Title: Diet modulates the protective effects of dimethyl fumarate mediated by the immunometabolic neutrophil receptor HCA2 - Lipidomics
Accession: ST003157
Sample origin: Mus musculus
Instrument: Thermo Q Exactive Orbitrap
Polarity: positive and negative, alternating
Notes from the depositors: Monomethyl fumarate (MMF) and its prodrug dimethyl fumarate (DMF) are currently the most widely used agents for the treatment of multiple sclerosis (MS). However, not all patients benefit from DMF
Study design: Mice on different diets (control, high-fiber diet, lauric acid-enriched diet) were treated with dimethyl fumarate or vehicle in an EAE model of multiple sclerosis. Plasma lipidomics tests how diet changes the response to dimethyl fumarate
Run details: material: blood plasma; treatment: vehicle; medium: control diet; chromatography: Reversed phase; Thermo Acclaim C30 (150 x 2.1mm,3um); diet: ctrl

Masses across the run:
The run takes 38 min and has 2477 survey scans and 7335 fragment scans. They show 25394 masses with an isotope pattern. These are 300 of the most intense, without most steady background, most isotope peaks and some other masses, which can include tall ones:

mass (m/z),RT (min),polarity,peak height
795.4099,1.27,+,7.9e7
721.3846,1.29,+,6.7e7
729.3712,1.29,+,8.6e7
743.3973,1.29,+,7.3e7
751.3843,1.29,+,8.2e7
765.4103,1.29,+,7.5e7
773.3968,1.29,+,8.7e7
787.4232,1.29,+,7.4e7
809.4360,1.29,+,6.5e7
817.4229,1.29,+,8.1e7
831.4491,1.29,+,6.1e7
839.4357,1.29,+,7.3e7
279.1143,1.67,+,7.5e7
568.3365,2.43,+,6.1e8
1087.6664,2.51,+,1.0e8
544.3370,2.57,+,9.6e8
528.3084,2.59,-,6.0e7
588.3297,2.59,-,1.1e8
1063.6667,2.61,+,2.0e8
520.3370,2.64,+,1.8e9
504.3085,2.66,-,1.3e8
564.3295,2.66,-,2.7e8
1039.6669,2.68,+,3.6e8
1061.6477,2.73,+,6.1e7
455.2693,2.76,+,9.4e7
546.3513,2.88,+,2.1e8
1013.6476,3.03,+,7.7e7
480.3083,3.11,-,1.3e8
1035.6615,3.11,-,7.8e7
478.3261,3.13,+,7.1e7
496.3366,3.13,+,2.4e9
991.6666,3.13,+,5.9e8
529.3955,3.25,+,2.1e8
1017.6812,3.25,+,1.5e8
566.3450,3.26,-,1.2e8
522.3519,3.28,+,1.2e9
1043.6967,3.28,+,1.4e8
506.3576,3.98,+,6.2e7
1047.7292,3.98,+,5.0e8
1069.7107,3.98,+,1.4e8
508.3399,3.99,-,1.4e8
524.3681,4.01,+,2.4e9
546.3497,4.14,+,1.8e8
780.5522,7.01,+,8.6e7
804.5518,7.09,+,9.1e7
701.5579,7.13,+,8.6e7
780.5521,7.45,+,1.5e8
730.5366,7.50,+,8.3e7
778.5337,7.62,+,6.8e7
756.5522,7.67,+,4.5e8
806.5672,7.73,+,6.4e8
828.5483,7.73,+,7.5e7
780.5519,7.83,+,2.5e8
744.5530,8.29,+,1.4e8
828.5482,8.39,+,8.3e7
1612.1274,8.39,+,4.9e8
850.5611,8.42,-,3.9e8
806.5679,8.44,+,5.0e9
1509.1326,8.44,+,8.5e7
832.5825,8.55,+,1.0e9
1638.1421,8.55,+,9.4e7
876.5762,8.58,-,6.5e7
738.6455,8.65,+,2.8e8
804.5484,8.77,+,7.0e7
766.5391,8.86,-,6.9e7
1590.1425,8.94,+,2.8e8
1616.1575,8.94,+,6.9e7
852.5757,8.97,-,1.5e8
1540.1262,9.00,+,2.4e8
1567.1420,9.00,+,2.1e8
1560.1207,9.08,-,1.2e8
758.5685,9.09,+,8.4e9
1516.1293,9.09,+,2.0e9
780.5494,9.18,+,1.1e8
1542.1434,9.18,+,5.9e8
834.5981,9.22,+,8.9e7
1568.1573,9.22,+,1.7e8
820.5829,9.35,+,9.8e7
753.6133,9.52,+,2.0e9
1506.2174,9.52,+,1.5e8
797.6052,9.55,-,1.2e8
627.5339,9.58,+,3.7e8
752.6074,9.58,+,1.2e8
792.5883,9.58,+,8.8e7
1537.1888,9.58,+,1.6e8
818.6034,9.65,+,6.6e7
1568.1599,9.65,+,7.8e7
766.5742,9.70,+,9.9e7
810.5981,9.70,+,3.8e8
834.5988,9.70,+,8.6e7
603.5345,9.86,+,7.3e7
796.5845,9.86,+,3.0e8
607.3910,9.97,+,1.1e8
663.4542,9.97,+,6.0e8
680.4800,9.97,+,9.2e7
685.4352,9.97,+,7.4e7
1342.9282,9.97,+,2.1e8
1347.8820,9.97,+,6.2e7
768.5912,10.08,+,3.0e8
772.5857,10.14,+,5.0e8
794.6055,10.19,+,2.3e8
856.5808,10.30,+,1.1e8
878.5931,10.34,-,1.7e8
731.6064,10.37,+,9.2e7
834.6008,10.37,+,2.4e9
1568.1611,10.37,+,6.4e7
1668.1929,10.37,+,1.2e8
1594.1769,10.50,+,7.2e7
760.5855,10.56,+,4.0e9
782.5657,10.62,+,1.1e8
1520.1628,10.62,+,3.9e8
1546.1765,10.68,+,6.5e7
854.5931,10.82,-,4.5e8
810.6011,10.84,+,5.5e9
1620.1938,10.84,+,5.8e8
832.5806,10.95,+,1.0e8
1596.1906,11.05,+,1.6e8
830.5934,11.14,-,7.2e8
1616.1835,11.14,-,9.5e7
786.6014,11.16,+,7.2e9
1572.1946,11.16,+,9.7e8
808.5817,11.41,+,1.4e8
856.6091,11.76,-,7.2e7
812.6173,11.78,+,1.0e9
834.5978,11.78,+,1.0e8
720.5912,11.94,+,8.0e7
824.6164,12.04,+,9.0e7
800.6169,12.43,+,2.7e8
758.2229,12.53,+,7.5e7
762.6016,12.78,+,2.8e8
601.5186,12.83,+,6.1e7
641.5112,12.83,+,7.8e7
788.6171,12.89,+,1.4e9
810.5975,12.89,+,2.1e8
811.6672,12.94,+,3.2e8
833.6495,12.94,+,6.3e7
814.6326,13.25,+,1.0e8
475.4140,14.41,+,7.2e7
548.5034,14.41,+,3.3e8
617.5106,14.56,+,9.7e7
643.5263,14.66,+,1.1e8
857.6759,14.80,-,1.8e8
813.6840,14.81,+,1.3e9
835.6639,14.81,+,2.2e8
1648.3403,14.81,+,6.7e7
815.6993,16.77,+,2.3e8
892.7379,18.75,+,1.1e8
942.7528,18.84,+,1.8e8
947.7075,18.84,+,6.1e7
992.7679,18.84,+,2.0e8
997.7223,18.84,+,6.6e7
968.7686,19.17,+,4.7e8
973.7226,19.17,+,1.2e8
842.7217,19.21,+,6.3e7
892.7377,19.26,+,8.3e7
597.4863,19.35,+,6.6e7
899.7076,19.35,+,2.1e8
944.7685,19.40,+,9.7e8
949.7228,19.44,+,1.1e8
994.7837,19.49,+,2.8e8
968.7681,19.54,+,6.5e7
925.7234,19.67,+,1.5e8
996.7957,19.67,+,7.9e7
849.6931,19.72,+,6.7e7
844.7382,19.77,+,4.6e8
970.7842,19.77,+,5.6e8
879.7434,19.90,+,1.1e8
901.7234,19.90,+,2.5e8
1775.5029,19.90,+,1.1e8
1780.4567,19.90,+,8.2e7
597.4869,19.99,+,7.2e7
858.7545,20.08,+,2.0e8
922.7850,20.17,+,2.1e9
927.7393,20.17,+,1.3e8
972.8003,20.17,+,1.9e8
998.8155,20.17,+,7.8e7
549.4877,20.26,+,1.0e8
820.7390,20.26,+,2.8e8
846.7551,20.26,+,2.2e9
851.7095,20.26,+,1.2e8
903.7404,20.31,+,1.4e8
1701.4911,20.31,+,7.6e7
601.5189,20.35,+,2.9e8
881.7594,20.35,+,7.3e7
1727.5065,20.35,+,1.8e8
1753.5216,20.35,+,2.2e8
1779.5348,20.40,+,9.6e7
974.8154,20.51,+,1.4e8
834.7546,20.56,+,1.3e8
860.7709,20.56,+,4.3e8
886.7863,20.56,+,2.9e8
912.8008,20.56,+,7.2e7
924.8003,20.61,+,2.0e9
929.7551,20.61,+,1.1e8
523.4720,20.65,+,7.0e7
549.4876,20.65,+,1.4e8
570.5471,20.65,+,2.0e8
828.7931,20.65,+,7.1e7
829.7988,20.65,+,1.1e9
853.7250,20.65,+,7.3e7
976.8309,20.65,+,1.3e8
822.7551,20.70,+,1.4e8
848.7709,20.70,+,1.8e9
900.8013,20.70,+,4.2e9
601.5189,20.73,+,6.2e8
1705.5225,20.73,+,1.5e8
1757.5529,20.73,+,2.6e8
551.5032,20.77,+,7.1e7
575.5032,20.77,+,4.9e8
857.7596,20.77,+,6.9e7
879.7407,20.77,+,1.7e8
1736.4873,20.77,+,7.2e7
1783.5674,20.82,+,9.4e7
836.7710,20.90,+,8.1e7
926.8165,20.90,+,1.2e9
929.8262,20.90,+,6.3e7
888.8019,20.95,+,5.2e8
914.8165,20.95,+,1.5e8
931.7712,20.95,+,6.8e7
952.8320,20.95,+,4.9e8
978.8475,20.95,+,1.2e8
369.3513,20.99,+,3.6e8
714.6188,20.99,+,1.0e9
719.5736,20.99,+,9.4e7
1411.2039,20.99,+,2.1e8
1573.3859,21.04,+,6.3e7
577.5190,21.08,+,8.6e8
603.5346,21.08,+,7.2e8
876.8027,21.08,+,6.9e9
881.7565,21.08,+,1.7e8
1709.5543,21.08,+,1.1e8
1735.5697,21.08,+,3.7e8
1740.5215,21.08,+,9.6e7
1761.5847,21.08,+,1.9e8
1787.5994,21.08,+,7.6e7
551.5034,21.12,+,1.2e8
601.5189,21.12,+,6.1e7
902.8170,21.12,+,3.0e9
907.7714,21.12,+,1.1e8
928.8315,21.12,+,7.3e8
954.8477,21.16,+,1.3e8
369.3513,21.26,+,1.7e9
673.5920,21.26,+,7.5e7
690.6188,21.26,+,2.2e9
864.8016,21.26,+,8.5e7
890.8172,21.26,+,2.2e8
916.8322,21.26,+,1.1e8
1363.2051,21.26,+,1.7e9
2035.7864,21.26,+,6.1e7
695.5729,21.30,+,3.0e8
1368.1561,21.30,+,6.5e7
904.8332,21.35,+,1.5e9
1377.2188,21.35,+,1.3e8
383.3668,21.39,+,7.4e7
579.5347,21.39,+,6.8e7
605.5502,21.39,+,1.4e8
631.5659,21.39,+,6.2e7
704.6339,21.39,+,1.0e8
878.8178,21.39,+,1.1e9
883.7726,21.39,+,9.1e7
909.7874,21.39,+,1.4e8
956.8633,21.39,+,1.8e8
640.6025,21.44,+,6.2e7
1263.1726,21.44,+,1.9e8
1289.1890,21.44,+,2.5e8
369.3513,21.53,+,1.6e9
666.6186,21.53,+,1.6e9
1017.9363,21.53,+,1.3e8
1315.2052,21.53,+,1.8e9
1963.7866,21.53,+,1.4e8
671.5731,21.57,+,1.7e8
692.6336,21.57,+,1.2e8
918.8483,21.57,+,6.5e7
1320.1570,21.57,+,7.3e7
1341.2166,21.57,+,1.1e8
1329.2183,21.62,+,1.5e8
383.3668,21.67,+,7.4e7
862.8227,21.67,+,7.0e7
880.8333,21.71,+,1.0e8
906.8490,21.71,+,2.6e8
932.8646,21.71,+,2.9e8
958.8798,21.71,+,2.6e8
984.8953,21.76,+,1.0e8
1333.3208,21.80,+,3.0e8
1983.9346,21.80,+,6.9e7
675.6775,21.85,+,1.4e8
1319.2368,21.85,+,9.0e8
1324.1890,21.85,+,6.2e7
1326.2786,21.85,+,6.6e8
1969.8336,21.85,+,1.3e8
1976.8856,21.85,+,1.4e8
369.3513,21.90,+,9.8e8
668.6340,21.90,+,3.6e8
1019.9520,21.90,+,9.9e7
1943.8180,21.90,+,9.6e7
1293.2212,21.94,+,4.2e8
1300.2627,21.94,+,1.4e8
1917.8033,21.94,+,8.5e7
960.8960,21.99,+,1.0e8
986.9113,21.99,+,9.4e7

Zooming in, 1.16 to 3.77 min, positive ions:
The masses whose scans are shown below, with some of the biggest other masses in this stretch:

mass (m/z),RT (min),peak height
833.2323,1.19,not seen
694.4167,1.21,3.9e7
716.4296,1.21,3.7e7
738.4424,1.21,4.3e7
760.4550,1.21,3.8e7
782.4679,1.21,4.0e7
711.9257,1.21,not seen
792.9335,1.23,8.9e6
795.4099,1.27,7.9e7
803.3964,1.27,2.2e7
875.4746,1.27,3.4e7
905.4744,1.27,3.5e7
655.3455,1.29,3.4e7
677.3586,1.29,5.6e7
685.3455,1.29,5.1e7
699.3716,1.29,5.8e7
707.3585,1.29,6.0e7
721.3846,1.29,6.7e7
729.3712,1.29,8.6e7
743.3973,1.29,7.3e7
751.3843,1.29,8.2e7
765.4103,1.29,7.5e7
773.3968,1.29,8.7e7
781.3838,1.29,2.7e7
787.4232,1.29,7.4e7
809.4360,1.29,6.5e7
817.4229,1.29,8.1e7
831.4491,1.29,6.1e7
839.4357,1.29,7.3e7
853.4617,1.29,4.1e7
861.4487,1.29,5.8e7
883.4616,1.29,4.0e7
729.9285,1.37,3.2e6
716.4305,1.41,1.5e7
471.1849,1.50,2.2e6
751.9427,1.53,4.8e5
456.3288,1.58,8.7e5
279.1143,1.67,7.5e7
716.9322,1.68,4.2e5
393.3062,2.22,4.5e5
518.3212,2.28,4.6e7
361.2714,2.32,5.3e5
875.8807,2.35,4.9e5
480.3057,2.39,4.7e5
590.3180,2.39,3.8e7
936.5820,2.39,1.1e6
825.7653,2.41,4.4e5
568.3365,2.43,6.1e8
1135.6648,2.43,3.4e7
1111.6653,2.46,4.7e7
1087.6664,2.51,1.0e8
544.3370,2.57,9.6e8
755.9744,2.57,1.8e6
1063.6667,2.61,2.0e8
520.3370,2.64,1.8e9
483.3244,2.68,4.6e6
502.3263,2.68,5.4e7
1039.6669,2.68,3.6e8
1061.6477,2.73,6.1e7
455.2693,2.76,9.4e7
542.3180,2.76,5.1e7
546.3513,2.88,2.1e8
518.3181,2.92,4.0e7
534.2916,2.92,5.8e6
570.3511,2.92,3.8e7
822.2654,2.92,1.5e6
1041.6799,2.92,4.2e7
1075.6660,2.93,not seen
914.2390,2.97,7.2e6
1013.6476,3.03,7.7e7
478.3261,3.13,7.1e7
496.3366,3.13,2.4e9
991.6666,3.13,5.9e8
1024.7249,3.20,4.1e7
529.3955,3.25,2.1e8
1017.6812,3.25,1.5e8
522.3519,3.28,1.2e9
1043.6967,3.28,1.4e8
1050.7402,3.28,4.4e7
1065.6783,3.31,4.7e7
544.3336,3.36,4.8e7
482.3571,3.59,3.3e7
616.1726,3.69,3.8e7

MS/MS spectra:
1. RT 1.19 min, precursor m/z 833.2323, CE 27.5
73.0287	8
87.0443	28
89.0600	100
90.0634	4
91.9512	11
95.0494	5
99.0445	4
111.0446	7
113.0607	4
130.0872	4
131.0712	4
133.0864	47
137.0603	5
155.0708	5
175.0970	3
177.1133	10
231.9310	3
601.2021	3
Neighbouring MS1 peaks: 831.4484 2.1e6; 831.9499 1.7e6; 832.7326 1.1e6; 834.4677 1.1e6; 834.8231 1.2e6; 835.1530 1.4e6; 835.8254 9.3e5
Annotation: By mass alone: 89.0600 C4H9O2+, 87.0443 C4H7O2+, 73.0287 C3H5O2+.

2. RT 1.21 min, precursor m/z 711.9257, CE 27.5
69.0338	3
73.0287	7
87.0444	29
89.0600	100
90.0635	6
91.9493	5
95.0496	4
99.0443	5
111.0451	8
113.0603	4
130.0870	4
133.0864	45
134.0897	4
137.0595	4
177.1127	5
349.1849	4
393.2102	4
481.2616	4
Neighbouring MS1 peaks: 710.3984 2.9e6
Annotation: By mass alone: 111.0451 C6H7O2+, 89.0600 C4H9O2+, 87.0444 C4H7O2+, 73.0287 C3H5O2+.

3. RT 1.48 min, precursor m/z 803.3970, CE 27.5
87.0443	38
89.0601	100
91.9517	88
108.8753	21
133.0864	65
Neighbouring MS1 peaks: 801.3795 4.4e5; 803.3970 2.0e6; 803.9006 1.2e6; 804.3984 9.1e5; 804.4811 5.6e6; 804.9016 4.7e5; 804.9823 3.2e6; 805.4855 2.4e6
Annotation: By mass alone: 89.0601 C4H9O2+, 87.0443 C4H7O2+.

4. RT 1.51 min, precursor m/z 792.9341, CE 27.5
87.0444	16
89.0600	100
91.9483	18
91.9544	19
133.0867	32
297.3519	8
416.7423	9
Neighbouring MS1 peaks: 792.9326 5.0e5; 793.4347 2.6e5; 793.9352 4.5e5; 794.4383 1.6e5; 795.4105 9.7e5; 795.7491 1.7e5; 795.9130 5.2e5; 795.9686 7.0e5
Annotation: By mass alone: 89.0600 C4H9O2+, 87.0444 C4H7O2+.

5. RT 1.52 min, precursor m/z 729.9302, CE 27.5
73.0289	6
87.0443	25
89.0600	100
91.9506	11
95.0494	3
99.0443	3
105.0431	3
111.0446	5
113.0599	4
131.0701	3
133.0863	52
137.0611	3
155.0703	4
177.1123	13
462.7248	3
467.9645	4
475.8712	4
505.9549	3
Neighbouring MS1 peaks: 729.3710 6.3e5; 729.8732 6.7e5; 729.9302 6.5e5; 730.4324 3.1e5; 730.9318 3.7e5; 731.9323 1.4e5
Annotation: By mass alone: 89.0600 C4H9O2+, 87.0443 C4H7O2+, 73.0289 C3H5O2+. The spectrum may be mixed.

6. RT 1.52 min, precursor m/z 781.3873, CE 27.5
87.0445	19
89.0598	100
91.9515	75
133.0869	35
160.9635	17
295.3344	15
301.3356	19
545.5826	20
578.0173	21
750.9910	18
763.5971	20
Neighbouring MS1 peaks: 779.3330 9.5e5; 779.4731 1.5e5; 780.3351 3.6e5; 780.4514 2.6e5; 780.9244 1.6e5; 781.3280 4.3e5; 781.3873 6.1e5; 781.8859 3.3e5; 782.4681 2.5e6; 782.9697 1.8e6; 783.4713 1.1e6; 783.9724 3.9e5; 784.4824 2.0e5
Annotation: By mass alone: 89.0598 C4H9O2+, 87.0445 C4H7O2+. The spectrum may be mixed.

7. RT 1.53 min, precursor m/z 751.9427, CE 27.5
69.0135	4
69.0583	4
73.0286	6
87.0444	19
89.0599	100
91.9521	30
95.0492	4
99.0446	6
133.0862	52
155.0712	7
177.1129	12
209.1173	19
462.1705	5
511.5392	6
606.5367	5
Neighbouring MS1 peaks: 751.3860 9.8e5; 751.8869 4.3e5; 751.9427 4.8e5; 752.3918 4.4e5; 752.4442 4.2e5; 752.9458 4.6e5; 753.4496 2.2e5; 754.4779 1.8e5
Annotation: By mass alone: 89.0599 C4H9O2+, 87.0444 C4H7O2+, 73.0286 C3H5O2+. The spectrum may be mixed.

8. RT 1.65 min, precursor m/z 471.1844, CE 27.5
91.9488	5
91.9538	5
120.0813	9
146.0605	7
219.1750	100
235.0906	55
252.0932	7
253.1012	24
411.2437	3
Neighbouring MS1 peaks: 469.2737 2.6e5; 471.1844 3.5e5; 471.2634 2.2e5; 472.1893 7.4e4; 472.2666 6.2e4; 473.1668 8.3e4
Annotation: Candidate ion formulas, none certain: C21H28N4NaO7+, score 0.10. By mass alone: 120.0813 C8H10N+.

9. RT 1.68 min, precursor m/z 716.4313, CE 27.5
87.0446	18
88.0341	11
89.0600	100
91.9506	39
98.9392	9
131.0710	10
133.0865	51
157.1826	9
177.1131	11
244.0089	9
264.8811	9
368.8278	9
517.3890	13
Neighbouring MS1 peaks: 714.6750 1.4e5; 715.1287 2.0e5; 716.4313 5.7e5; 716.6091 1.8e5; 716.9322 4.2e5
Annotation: By mass alone: 89.0600 C4H9O2+, 87.0446 C4H7O2+.

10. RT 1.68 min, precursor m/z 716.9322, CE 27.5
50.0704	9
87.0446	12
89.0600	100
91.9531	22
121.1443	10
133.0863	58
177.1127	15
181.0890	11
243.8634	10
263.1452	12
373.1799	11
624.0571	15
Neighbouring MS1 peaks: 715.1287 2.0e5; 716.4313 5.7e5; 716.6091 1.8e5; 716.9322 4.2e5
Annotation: By mass alone: 89.0600 C4H9O2+, 87.0446 C4H7O2+.

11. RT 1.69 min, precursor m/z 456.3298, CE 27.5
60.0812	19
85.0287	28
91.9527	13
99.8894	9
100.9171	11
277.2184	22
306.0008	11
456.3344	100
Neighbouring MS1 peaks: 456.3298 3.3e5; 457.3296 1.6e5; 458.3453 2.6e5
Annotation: Lipid: CAR 18:2;O2 (C25H45NO6, [M+H]+).
Fragment ions: 456.3344: C25H46NO6+ precursor; 277.2184: C18H29O2+; 85.0287: C4H5O2+; 60.0812: C3H10N+

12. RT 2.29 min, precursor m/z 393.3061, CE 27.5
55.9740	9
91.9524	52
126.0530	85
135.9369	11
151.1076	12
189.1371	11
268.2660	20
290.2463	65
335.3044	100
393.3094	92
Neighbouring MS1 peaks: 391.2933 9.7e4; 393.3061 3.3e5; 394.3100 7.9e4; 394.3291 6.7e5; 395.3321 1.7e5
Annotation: [M+Na]+ of C21H42N2O3; probably Myristamidopropyl betaine, CCCCCCCCCCCCCC(=O)NCCC[N+](C)(C)CC(=O)[O-] or a near isomer. Likely class: Carboxylic acids and derivatives.
Fragment ions: 393.3094: C21H42N2NaO3+ precursor; 290.2463: C17H33NNaO+; 268.2660: C17H34NO+; 189.1371: C10H18N2Na+; 151.1076: C5H15N2O3+; 126.0530: C4H9NNaO2+

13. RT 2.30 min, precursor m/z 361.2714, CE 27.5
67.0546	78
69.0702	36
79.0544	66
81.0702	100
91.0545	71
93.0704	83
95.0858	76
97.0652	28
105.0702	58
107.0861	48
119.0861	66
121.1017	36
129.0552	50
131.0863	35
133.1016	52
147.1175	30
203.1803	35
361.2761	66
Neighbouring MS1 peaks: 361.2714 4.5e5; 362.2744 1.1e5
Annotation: Composition C23H37O3+; not identified further.
Fragment ions: 361.2761: C23H37O3+ precursor; 203.1803: C15H23+; 147.1175: C11H15+; 133.1016: C10H13+; 131.0863: C10H11+; 129.0552: C6H9O3+; 121.1017: C9H13+; 119.0861: C9H11+; 107.0861: C8H11+; 105.0702: C8H9+; 97.0652: C6H9O+; 95.0858: C7H11+; 93.0704: C7H9+; 91.0545: C7H7+; 81.0702: C6H9+; 79.0544: C6H7+; 69.0702: C5H9+; 67.0546: C5H7+

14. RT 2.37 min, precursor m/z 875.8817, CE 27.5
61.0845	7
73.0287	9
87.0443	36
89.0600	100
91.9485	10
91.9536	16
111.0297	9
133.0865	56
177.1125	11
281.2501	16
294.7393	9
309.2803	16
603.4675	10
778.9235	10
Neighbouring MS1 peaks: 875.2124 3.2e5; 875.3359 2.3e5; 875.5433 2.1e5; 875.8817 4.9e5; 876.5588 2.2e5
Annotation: By mass alone: 89.0600 C4H9O2+, 87.0443 C4H7O2+, 73.0287 C3H5O2+.

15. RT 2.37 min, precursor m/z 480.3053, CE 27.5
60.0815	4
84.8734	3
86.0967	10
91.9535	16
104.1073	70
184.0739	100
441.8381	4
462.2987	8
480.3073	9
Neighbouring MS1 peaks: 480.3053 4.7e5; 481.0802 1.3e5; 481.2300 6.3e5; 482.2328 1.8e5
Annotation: A weak lead: LPC 15:1, C23H46NO7P, [M+H]+.
Fragment ions: 480.3073: C23H47NO7P+ precursor; 462.2987: C23H45NO6P+ (H2O lost); 184.0739: C5H15NO4P+; 104.1073: C5H14NO+; 86.0967: C5H12N+

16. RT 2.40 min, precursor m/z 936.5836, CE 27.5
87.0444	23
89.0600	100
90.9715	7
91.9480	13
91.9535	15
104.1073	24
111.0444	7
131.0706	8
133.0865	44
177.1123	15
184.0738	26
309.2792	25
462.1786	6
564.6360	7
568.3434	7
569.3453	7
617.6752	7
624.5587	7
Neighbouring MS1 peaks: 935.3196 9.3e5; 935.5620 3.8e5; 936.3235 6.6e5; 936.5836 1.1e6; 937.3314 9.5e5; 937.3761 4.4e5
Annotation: By mass alone: 104.1073 C5H14NO+, 89.0600 C4H9O2+, 87.0444 C4H7O2+.

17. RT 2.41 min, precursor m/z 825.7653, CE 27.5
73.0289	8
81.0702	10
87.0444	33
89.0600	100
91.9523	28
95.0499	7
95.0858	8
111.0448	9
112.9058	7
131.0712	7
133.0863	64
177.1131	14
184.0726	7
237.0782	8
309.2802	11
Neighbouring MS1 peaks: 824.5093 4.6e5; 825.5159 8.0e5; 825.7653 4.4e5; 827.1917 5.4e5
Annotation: By mass alone: 95.0858 C7H11+, 89.0600 C4H9O2+, 87.0444 C4H7O2+, 81.0702 C6H9+, 73.0289 C3H5O2+. The spectrum may be mixed.

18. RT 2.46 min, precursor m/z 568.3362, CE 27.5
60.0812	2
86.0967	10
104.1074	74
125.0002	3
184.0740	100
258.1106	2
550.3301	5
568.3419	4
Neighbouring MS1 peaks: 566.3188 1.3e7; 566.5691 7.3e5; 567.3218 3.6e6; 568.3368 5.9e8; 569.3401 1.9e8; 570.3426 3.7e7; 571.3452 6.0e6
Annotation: [M+H]+ of LPC 22:6, C30H50NO7P (rule-based lipid annotation).
Fragment ions: 568.3419: C30H51NO7P+ precursor; 550.3301: C30H49NO6P+ (H2O lost); 184.0740: C5H15NO4P+; 104.1074: C5H14NO+; 86.0967: C5H12N+

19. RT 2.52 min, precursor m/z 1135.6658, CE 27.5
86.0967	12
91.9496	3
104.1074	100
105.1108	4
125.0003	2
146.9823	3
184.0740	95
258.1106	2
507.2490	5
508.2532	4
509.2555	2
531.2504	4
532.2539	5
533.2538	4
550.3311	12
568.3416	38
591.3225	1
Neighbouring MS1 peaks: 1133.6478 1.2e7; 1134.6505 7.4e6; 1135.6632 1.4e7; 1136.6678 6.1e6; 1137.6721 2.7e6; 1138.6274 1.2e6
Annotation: Elutes with scan 18, and the two masses fit one molecule, C30H50NO7P, as [M+H]+ there and [2M+H]+ here. The ion is then C60H101N2O14P2+.
Fragment ions: 184.0740: C5H15NO4P+; 104.1074: C5H14NO+; 86.0967: C5H12N+

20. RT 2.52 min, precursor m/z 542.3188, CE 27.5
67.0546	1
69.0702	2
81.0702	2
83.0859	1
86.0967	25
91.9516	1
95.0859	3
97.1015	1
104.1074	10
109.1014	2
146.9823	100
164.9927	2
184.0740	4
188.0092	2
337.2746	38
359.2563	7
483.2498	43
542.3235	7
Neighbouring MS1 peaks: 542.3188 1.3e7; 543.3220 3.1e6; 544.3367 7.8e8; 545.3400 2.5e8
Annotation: Composition C26H50NNaO7P+; not identified further. Likely class: Glycerophospholipids.
Fragment ions: 542.3235: C26H50NNaO7P+ precursor; 483.2498: C23H41NaO7P+ (C3H9N lost); 359.2563: C21H36NaO3+; 146.9823: C2H5NaO4P+; 104.1074: C5H14NO+; 86.0967: C5H12N+

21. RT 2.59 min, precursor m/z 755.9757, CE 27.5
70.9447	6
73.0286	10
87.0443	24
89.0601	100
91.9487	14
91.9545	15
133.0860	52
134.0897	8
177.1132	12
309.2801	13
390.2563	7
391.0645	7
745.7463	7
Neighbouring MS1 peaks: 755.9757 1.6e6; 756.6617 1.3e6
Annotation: By mass alone: 89.0601 C4H9O2+, 87.0443 C4H7O2+, 73.0286 C3H5O2+.

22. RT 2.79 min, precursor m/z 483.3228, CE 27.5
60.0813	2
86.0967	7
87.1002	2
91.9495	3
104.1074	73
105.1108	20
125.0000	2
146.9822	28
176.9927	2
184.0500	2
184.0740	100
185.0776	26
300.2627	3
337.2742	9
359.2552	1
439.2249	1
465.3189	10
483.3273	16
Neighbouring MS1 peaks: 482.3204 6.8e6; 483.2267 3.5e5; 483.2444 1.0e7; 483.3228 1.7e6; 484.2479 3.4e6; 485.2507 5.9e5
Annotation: By mass alone: 104.1074 C5H14NO+, 86.0967 C5H12N+. The spectrum may be mixed.

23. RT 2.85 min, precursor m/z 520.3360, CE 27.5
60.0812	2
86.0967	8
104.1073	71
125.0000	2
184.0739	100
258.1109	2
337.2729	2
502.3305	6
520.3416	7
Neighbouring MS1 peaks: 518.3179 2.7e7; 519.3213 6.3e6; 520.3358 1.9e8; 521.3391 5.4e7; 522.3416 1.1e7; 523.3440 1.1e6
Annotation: Composition C26H51NO7P+; not identified further. Likely class: Glycerophospholipids.
Fragment ions: 520.3416: C26H51NO7P+ precursor; 502.3305: C26H49NO6P+ (H2O lost); 184.0739: C5H15NO4P+; 104.1073: C5H14NO+; 86.0967: C5H12N+

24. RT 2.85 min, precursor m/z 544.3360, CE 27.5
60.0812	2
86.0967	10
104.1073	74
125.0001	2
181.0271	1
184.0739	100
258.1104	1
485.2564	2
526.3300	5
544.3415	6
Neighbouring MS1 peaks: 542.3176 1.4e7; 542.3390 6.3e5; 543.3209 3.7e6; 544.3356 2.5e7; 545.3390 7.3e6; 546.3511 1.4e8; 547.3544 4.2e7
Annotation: [M+H]+ of LPC 20:4, C28H50NO7P.
Fragment ions: 544.3415: C28H51NO7P+ precursor; 526.3300: C28H49NO6P+ (H2O lost); 184.0739: C5H15NO4P+; 104.1073: C5H14NO+; 86.0967: C5H12N+

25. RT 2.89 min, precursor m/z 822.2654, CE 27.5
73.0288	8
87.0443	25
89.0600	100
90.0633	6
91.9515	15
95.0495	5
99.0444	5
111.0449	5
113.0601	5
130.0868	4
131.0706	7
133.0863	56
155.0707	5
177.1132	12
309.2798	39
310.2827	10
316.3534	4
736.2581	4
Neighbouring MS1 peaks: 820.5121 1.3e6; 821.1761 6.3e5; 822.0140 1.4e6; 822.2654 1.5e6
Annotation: By mass alone: 89.0600 C4H9O2+, 87.0443 C4H7O2+, 73.0288 C3H5O2+.

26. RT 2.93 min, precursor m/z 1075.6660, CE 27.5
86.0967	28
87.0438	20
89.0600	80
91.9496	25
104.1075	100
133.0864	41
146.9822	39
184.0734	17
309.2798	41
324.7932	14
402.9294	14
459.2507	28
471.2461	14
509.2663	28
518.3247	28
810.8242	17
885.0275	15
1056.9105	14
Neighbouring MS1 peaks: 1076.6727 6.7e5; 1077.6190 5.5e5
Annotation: By mass alone: 104.1075 C5H14NO+, 89.0600 C4H9O2+, 87.0438 C4H7O2+, 86.0967 C5H12N+.

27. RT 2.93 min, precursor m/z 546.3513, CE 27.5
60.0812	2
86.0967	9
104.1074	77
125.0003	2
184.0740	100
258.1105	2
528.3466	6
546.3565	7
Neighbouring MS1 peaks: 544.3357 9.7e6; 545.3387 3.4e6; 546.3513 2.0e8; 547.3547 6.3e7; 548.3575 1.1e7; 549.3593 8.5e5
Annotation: Composition C28H53NO7P+; not identified further. Likely class: Glycerophospholipids.
Fragment ions: 546.3565: C28H53NO7P+ precursor; 528.3466: C28H51NO6P+ (H2O lost); 184.0740: C5H15NO4P+; 104.1074: C5H14NO+; 86.0967: C5H12N+

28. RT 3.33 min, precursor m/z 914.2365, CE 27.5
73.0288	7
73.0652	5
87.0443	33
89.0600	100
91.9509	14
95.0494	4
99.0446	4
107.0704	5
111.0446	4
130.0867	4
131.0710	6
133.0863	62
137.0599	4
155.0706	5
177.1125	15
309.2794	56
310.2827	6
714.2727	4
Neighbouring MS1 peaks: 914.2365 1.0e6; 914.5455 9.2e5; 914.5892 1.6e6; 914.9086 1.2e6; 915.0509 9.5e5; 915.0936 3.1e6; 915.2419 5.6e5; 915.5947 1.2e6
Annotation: By mass alone: 89.0600 C4H9O2+, 87.0443 C4H7O2+, 73.0288 C3H5O2+. The spectrum may be mixed.

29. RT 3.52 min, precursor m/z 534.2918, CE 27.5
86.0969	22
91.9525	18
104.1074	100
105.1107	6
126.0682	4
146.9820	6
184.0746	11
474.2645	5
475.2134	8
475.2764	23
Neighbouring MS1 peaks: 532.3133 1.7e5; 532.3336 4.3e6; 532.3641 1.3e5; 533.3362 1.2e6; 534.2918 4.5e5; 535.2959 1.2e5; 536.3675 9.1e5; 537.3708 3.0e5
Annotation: A weak lead: LPC 16:0, C24H50NO7P, [M+K]+.
Fragment ions: 104.1074: C5H14NO+; 86.0969: C5H12N+

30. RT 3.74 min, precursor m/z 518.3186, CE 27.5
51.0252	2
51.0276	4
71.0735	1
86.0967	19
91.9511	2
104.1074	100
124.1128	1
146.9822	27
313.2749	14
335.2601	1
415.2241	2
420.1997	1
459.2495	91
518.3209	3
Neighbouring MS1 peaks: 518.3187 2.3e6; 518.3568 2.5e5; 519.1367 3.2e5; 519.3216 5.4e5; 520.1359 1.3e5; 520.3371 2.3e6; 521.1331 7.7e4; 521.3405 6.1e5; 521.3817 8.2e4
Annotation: This mass peaks at the same time as that of scan 29, and together they fit one molecule, C24H50NO7P, as [M+K]+ there and [M+Na]+ here. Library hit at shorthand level: LPC 16:0 | C24H50NO7P | [M+Na]+. Compound class: lysophosphatidylcholine.
Fragment ions: 518.3209: C24H50NNaO7P+ precursor; 459.2495: C21H41NaO7P+ (C3H9N lost); 415.2241: C19H37NaO6P+; 313.2749: C19H37O3+; 146.9822: C2H5NaO4P+; 104.1074: C5H14NO+; 86.0967: C5H12N+

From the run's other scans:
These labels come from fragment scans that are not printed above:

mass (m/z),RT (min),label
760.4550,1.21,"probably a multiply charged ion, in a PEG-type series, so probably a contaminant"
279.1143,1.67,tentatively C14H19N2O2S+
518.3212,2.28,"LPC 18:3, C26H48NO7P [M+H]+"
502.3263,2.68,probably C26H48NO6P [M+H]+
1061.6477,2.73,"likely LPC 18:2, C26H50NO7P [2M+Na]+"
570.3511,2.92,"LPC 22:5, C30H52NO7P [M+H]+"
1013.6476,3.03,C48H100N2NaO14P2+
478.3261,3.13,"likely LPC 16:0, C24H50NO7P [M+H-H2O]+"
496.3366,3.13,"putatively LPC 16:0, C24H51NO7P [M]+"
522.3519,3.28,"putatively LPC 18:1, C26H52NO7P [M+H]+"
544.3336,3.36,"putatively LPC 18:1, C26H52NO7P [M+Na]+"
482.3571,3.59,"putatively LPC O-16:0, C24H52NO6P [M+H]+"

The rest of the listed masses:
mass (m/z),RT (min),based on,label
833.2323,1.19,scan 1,unknown
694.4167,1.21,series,"likely an ethoxylated polymer, in a series with steps of C2H4O"
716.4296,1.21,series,"likely an ethoxylated polymer, in a series with steps of C2H4O"
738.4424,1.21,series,"likely an ethoxylated polymer, in a series with steps of C2H4O"
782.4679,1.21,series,"likely an ethoxylated polymer, in a series with steps of C2H4O"
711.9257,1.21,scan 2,unknown
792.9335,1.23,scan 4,unknown
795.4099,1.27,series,"likely an ethoxylated polymer, in a series with steps of C2H4O"
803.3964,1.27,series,"likely an ethoxylated polymer, in a series with steps of C2H4O"
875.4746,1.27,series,"likely an ethoxylated polymer, in a series with steps of C2H4O"
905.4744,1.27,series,"likely an ethoxylated polymer, in a series with steps of C2H4O"
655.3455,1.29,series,"likely an ethoxylated polymer, in a series with steps of C2H4O"
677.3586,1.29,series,"likely an ethoxylated polymer, in a series with steps of C2H4O"
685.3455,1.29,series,"likely an ethoxylated polymer, in a series with steps of C2H4O"
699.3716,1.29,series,"likely an ethoxylated polymer, in a series with steps of C2H4O"
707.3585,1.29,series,"likely an ethoxylated polymer, in a series with steps of C2H4O"
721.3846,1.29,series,"likely an ethoxylated polymer, in a series with steps of C2H4O"
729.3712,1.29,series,"likely an ethoxylated polymer, in a series with steps of C2H4O"
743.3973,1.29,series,"likely an ethoxylated polymer, in a series with steps of C2H4O"
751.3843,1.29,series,"likely an ethoxylated polymer, in a series with steps of C2H4O"
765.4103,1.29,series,"likely an ethoxylated polymer, in a series with steps of C2H4O"
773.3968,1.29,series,"likely an ethoxylated polymer, in a series with steps of C2H4O"
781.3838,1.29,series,"likely an ethoxylated polymer, in a series with steps of C2H4O"
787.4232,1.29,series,"likely an ethoxylated polymer, in a series with steps of C2H4O"
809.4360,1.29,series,"likely an ethoxylated polymer, in a series with steps of C2H4O"
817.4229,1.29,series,"likely an ethoxylated polymer, in a series with steps of C2H4O"
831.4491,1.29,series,"likely an ethoxylated polymer, in a series with steps of C2H4O"
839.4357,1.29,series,"likely an ethoxylated polymer, in a series with steps of C2H4O"
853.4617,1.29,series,"likely an ethoxylated polymer, in a series with steps of C2H4O"
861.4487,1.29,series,"likely an ethoxylated polymer, in a series with steps of C2H4O"
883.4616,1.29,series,"likely an ethoxylated polymer, in a series with steps of C2H4O"
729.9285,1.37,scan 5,unknown
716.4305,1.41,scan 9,unknown
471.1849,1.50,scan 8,unknown
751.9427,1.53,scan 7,unknown
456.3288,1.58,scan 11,"CAR 18:2;O2, C25H45NO6 [M+H]+"
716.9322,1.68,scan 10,unknown
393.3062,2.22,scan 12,"likely Myristamidopropyl betaine or an isomer, C21H42N2O3 [M+Na]+, usually a lab contaminant"
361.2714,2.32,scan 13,C23H37O3+
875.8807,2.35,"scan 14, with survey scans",probably an isotope peak of 875.2107
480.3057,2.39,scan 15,"tentatively LPC 15:1, C23H46NO7P [M+H]+"
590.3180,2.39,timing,probably [M+Na]+ of the molecule that gives 568.3365 (LPC 22:6)
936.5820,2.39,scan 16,unknown
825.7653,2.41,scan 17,unknown
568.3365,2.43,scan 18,"LPC 22:6, C30H50NO7P [M+H]+"
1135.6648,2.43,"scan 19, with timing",probably [2M+H]+ of the molecule that gives 568.3365 (LPC 22:6)
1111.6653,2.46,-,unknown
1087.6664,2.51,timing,probably [2M+H]+ of the molecule that gives 544.3370 (LPC 20:4)
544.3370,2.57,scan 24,"LPC 20:4, C28H50NO7P [M+H]+"
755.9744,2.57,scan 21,unknown
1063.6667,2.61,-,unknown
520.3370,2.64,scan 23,C26H51NO7P+
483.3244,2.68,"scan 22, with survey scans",probably an isotope peak of 482.3212
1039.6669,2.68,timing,probably [2M+H]+ of the molecule that gives 1061.6477 (likely LPC 18:2)
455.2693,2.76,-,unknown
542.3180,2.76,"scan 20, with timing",probably [M+Na]+ of the molecule that gives 1061.6477 (likely LPC 18:2)
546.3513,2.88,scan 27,C28H53NO7P+
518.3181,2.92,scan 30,"putatively LPC 16:0, C24H50NO7P [M+Na]+"
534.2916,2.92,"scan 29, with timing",probably [M+K]+ of the molecule that gives 518.3181 (putatively LPC 16:0)
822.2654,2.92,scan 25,unknown
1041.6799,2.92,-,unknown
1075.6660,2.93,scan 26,unknown
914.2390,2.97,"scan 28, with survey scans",probably an isotope peak of 913.9046
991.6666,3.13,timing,probably [2M+H]+ of the molecule that gives 478.3261 (likely LPC 16:0)
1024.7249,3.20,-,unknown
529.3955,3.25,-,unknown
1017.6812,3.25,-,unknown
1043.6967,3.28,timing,probably [2M+H]+ of the molecule that gives 522.3519 (putatively LPC 18:1)
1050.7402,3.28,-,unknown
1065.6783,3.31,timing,probably [2M+Na]+ of the molecule that gives 522.3519 (putatively LPC 18:1)
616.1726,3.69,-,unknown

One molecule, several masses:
- At 2.43 min, 3 masses probably come from one molecule, LPC 22:6 (C30H50NO7P): 568.3365 [M+H]+, 590.3180 [M+Na]+ and 1135.6648 [2M+H]+.
- At 2.57 min, 2 masses probably come from one molecule, LPC 20:4 (C28H50NO7P): 544.3370 [M+H]+ and 1087.6664 [2M+H]+.
- At 2.73 min, 3 masses probably come from one molecule, likely LPC 18:2 (C26H50NO7P): 1061.6477 [2M+Na]+, 542.3180 [M+Na]+ and 1039.6669 [2M+H]+.
- At 2.92 min, 2 masses probably come from one molecule, putatively LPC 16:0 (C24H50NO7P): 518.3181 [M+Na]+ and 534.2916 [M+K]+.
- At 3.13 min, 2 masses probably come from one molecule, likely LPC 16:0 (C24H50NO7P): 478.3261 [M+H-H2O]+ and 991.6666 [2M+H]+.
- At 3.28 min, 3 masses probably come from one molecule, putatively LPC 18:1 (C26H52NO7P): 522.3519 [M+H]+, 1043.6967 [2M+H]+ and 1065.6783 [2M+Na]+.